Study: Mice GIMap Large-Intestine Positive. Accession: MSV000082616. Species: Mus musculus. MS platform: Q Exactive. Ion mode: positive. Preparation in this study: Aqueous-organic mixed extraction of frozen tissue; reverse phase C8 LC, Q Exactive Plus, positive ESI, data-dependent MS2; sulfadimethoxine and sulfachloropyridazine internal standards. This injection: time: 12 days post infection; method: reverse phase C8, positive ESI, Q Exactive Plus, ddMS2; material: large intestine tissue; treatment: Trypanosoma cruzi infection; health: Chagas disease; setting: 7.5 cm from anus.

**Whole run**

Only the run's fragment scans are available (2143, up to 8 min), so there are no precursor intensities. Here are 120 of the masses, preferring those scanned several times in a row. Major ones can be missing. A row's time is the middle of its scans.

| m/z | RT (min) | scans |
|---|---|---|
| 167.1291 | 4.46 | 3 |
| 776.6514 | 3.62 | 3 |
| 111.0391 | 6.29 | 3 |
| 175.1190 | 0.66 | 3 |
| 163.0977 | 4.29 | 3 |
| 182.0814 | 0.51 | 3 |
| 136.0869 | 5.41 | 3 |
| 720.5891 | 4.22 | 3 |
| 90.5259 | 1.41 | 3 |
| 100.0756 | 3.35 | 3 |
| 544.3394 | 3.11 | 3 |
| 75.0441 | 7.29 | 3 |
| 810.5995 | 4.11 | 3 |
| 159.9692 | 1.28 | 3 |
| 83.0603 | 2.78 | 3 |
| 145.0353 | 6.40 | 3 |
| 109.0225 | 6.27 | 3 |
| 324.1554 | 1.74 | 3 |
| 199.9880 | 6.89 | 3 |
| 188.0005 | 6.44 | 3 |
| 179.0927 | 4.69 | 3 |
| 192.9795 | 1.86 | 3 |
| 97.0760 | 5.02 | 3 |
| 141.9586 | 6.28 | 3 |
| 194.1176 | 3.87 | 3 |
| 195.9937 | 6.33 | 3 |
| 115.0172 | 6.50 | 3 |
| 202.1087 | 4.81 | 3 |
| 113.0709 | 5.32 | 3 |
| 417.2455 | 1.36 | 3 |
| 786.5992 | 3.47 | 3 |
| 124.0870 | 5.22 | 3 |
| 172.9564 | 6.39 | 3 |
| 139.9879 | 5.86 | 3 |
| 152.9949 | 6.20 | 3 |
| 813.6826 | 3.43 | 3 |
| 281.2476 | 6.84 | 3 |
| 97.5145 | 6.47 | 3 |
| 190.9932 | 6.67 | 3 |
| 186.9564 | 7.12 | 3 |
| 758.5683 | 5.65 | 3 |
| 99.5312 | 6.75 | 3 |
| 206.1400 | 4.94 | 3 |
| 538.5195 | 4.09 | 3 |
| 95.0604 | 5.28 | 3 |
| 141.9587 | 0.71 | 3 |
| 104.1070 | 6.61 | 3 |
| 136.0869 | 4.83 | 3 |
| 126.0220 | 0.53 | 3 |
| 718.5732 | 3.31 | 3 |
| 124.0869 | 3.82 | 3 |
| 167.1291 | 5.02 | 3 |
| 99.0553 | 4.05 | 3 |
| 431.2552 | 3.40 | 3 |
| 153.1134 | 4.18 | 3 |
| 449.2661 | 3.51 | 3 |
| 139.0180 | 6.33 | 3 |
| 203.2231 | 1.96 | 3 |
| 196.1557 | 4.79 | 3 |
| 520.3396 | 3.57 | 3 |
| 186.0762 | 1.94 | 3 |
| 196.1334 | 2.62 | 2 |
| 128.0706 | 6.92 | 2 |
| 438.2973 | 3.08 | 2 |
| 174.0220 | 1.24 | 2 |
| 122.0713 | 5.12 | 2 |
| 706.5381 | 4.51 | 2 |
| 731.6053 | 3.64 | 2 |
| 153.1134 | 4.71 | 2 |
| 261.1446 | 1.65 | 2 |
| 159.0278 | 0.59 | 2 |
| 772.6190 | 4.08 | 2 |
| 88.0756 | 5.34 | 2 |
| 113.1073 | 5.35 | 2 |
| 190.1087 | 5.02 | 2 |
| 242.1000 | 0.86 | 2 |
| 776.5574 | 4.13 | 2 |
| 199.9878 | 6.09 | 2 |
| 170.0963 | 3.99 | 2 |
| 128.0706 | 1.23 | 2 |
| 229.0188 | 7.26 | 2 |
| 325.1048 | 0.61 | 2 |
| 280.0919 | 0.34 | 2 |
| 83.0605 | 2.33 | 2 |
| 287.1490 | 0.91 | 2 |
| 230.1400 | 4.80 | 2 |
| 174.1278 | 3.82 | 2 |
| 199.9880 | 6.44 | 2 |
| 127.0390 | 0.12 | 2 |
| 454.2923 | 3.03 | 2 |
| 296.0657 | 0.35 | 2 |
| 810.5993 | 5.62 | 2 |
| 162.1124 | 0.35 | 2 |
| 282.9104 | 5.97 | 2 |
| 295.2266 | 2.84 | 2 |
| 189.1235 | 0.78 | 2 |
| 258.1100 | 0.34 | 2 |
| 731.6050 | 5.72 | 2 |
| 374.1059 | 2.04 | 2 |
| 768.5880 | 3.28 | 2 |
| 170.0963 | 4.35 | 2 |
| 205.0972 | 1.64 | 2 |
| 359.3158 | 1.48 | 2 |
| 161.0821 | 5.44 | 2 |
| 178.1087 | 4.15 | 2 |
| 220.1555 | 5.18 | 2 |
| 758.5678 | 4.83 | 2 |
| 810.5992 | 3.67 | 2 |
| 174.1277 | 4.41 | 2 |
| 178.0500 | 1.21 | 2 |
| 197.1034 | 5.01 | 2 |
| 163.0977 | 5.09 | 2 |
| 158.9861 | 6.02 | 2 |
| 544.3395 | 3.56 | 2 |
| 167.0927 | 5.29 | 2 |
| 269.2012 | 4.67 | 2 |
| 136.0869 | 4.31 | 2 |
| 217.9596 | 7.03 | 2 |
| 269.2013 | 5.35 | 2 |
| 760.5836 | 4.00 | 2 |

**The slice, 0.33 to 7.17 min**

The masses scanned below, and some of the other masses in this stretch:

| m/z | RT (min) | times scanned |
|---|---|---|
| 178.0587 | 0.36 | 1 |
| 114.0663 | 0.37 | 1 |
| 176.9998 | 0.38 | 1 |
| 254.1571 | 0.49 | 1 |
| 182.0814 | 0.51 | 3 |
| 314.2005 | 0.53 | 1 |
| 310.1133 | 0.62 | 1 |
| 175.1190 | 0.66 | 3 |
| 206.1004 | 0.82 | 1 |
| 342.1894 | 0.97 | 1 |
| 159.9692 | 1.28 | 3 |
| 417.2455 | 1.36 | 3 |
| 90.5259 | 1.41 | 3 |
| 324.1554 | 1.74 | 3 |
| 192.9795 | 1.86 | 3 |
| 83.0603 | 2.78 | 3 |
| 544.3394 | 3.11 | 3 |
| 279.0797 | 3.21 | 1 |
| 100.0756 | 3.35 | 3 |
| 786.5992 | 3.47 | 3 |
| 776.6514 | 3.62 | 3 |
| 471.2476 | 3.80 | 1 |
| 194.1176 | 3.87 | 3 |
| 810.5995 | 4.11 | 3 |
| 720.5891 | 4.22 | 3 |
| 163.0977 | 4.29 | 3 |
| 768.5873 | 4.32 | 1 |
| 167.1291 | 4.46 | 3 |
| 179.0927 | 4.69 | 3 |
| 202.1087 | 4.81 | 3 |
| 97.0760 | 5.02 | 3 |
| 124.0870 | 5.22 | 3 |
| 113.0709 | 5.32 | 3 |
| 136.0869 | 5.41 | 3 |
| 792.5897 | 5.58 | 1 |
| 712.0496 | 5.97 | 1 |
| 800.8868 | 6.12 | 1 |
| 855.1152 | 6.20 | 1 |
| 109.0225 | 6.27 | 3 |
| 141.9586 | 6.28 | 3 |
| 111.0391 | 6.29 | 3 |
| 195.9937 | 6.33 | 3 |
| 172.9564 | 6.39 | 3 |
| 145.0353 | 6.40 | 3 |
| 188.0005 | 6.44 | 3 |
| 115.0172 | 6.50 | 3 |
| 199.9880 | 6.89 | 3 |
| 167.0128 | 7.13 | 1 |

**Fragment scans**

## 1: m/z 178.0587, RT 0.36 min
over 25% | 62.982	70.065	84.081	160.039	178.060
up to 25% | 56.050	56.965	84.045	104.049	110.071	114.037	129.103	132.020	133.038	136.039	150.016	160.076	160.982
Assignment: Tentative composition C6H9N3NaO2+. Much of the strong signal is not assigned to this ion.

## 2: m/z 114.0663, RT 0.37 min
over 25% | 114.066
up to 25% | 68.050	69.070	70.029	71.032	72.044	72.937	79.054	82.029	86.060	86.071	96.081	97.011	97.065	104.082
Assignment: The ion is C4H8N3O+.

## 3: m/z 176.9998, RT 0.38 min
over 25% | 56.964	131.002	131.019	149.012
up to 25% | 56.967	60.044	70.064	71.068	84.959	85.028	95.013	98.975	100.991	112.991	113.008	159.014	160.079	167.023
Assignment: Unknown.

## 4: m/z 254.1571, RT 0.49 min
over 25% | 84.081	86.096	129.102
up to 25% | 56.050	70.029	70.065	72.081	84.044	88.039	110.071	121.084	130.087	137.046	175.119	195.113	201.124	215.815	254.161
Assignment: Tentative composition C14H24NOS+. This spectrum alone may not be enough to confirm it.
Peak formulas, by exact mass:
- 86.096 C5H12N+
- 84.081 C5H10N+
- 84.044 C4H6NO+
- 72.081 C4H10N+
- 70.065 C4H8N+
- 70.029 C3H4NO+
- 56.050 C3H6N+

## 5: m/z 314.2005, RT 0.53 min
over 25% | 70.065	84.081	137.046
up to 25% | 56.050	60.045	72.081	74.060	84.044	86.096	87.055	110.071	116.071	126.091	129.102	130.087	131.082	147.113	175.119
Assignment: Fragments with one fitting formula: 129.102 C6H13N2O+, 126.091 C7H12NO+, 110.071 C5H8N3+, 87.055 C3H7N2O+, 86.096 C5H12N+, 84.081 C5H10N+, 84.044 C4H6NO+, 74.060 C3H8NO+, 72.081 C4H10N+, 70.065 C4H8N+, 60.045 C2H6NO+, 56.050 C3H6N+. Commonly read as 110.071 (histidine immonium), 84.081 (lysine or pipecolate immonium), 84.044 (glutamate or glutamine fragment), though other structures fit.

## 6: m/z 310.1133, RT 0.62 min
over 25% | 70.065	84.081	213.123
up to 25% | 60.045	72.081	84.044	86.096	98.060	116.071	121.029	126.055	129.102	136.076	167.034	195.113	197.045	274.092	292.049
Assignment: [M+H]+ of C11H19NO9; probably N-acetylneuraminate, CC(=O)NC1C(O)CC(O)(C(=O)O)OC1C(O)C(O)CO or a near isomer. Likely class: Organooxygen compounds.
Peak formulas, by exact mass:
- 274.092 C11H16NO7+ (2 H2O lost)
- 197.045 C9H9O5+
- 167.034 C8H7O4+
- 136.076 C8H10NO+
- 126.055 C6H8NO2+
- 121.029 C7H5O2+
- 116.071 C5H10NO2+
- 98.060 C5H8NO+
- 86.096 C5H12N+
- 84.081 C5H10N+
- 84.044 C4H6NO+
- 72.081 C4H10N+
- 70.065 C4H8N+
- 60.045 C2H6NO+

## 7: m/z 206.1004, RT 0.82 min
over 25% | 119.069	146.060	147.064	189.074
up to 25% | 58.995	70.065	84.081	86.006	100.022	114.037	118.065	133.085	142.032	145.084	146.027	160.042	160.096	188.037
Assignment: The ion is C11H13N2O2+. The selected precursor is its M+1 isotope peak.

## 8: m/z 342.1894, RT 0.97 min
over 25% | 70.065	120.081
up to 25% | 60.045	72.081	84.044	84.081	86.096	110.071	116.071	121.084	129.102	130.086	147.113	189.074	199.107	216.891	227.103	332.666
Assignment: Fragments with one fitting formula: 147.113 C6H15N2O2+, 130.086 C6H12NO2+, 129.102 C6H13N2O+, 120.081 C8H10N+, 116.071 C5H10NO2+, 110.071 C5H8N3+, 86.096 C5H12N+, 84.081 C5H10N+, 84.044 C4H6NO+, 72.081 C4H10N+, 70.065 C4H8N+, 60.045 C2H6NO+. Commonly read as 120.081 (phenylalanine immonium), 110.071 (histidine immonium), 84.081 (lysine or pipecolate immonium), though other structures fit.

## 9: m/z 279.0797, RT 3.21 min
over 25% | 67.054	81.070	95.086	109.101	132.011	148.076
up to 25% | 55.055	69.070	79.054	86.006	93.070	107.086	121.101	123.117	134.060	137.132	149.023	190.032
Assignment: [M+H]+ of C13H14N2O3S; best candidate, uncertain: O=C(O)C1CSC(Cc2c[nH]c3ccc(O)cc23)N1. This scan alone may not settle the call.
Peak formulas, by exact mass:
- 190.032 C10H8NOS+ (C3H7NO2 lost)
- 149.023 C8H5O3+
- 148.076 C9H10NO+
- 134.060 C8H8NO+
- 132.011 C4H6NO2S+
- 121.101 C9H13+
- 107.086 C8H11+
- 95.086 C7H11+
- 93.070 C7H9+
- 86.006 C3H4NS+
- 81.070 C6H9+
- 79.054 C6H7+
- 69.070 C5H9+
- 67.054 C5H7+
- 55.055 C4H7+
Possible structures for C13H14N2O3S [M+H]+ (probability):
- O=C(O)C1CSC(Cc2c[nH]c3ccc(O)cc23)N1: 0.63
- other: 0.37

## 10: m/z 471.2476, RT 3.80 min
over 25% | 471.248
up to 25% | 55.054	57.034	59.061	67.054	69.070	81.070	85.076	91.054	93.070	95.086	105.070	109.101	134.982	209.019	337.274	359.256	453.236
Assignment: Tentatively CCCCCC=CCC=CCCCCCCCC(=O)OCC(O)COP(=O)(O)OC or a related isomer (C22H41O7P, [M+Na]+). Likely class: Glycerophospholipids.
Peak formulas, by exact mass:
- 471.248 C22H41NaO7P+ (precursor)
- 453.236 C22H39NaO6P+ (H2O lost)
- 359.256 C21H36NaO3+
- 337.274 C21H37O3+
- 209.019 C4H11NaO6P+
- 134.982 CH5NaO4P+
- 109.101 C8H13+
- 105.070 C8H9+
- 95.086 C7H11+
- 93.070 C7H9+
- 91.054 C7H7+
- 81.070 C6H9+
- 69.070 C5H9+
- 67.054 C5H7+
- 57.034 C3H5O+
- 55.054 C4H7+
Possible structures for C22H41O7P [M+Na]+ (probability):
- CCCCCC=CCC=CCCCCCCCC(=O)OCC(O)COP(=O)(O)OC: 0.34
- CCCCCC=CCC=CCCCCCCCC(=O)OC(CO)COP(=O)(O)OC (in silico): 0.04
- other: 0.62

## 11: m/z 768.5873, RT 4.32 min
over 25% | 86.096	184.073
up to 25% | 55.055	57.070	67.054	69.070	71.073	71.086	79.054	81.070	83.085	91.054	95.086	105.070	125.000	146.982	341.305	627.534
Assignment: Tentative composition C44H83NO7P+. Likely class: Glycerophospholipids.
Peak formulas, by exact mass:
- 627.534 C41H71O4+
- 341.305 C21H41O3+
- 184.073 C5H15NO4P+
- 125.000 C2H6O4P+
- 105.070 C8H9+
- 95.086 C7H11+
- 91.054 C7H7+
- 86.096 C5H12N+
- 83.085 C6H11+
- 81.070 C6H9+
- 79.054 C6H7+
- 71.086 C5H11+
- 69.070 C5H9+
- 67.054 C5H7+
- 57.070 C4H9+
- 55.055 C4H7+

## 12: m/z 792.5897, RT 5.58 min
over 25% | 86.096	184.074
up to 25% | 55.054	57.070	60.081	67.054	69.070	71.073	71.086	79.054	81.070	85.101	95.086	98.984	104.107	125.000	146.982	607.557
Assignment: Probably PC O-38:6, C46H82NO7P, as [M+H]+.
Peak formulas, by exact mass:
- 184.074 C5H15NO4P+
- 125.000 C2H6O4P+
- 98.984 H4O4P+
- 86.096 C5H12N+
- 60.081 C3H10N+

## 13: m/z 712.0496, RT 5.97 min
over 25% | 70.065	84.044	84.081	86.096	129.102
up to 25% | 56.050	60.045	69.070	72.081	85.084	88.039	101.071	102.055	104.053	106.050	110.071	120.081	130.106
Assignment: Fragments with one fitting formula: 129.102 C6H13N2O+, 120.081 C8H10N+, 110.071 C5H8N3+, 106.050 C3H8NO3+, 102.055 C4H8NO2+, 86.096 C5H12N+, 84.081 C5H10N+, 84.044 C4H6NO+, 72.081 C4H10N+, 70.065 C4H8N+, 60.045 C2H6NO+, 56.050 C3H6N+. Commonly read as 110.071 (histidine immonium), 86.096 (leucine or isoleucine immonium), 84.081 (lysine or pipecolate immonium), though other structures fit.

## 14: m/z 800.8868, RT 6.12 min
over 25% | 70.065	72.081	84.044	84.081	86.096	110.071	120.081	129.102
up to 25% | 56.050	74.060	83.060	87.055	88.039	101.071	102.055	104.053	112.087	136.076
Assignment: Fragments with one fitting formula: 136.076 C8H10NO+, 129.102 C6H13N2O+, 120.081 C8H10N+, 112.087 C5H10N3+, 110.071 C5H8N3+, 102.055 C4H8NO2+, 101.071 C4H9N2O+, 88.039 C3H6NO2+, 87.055 C3H7N2O+, 86.096 C5H12N+, 84.081 C5H10N+, 84.044 C4H6NO+, 83.060 C4H7N2+, 74.060 C3H8NO+, 72.081 C4H10N+, 70.065 C4H8N+, 56.050 C3H6N+. Commonly read as 120.081 (phenylalanine immonium), 110.071 (histidine immonium), 86.096 (leucine or isoleucine immonium), though other structures fit.

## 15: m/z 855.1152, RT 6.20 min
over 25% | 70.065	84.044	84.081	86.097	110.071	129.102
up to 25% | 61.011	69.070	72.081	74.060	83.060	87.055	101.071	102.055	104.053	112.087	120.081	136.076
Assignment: Fragments with one fitting formula: 136.076 C8H10NO+, 129.102 C6H13N2O+, 120.081 C8H10N+, 110.071 C5H8N3+, 102.055 C4H8NO2+, 101.071 C4H9N2O+, 86.097 C5H12N+, 84.081 C5H10N+, 84.044 C4H6NO+, 83.060 C4H7N2+, 74.060 C3H8NO+, 72.081 C4H10N+, 70.065 C4H8N+, 69.070 C5H9+. Commonly read as 120.081 (phenylalanine immonium), 110.071 (histidine immonium), 86.097 (leucine or isoleucine immonium), though other structures fit.

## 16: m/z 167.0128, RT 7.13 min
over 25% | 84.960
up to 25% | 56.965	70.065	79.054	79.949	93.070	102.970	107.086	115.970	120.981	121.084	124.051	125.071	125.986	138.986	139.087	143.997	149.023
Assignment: Likely inorganic or metal-containing ion. This scan alone may not settle the call.

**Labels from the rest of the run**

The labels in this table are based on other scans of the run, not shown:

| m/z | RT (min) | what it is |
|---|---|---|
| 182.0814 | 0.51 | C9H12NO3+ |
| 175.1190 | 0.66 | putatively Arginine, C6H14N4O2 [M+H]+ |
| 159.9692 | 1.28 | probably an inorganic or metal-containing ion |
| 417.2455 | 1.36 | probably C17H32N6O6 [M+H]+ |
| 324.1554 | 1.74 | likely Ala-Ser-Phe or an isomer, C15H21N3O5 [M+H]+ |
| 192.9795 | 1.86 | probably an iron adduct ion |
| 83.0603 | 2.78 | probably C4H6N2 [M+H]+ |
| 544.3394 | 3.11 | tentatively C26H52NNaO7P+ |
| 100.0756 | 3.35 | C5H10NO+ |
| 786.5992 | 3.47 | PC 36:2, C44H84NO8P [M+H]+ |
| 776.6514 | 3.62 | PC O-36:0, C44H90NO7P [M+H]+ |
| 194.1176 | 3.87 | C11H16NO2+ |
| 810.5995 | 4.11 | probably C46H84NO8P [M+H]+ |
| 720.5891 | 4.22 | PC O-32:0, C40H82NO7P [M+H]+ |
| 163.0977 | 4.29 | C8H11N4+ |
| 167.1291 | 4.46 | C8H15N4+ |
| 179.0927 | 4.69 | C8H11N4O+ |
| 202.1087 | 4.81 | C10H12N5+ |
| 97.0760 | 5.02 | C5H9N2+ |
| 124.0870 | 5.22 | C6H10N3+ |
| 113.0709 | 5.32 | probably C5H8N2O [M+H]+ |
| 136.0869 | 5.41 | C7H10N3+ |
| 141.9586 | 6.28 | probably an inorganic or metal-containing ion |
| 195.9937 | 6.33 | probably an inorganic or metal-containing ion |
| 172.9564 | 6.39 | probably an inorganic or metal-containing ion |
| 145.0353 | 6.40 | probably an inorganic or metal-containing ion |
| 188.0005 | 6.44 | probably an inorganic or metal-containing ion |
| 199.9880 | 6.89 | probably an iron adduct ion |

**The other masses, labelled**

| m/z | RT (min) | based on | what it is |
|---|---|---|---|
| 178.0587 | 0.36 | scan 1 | tentatively C6H9N3NaO2+ (the spectrum may be mixed) |
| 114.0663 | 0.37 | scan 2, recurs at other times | probably C4H8N3O+ (perhaps background, or a peak's tail) |
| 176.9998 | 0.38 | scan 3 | unknown |
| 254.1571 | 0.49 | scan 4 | tentatively C14H24NOS+ |
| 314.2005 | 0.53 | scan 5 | unknown |
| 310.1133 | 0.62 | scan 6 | likely N-acetylneuraminate or an isomer, C11H19NO9 [M+H]+ |
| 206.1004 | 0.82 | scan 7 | perhaps an isotope peak of C11H13N2O2+ |
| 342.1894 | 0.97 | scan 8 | unknown |
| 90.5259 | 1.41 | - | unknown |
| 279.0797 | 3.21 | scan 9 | tentatively O=C(O)C1CSC(Cc2c[nH]c3ccc(O)cc23)N1, C13H14N2O3S [M+H]+ |
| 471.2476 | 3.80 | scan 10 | tentatively CCCCCC=CCC=CCCCCCCCC(=O)OCC(O)COP(=O)(O)OC or an isomer, C22H41O7P [M+Na]+ |
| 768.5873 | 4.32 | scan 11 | tentatively C44H83NO7P+ |
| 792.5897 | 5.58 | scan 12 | likely PC O-38:6, C46H82NO7P [M+H]+ |
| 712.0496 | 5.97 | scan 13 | unknown |
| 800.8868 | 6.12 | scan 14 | unknown |
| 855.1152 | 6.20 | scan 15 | unknown |
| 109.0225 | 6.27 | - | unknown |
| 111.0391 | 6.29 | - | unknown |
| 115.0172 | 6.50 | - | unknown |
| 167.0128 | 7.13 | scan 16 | probably an inorganic or metal-containing ion |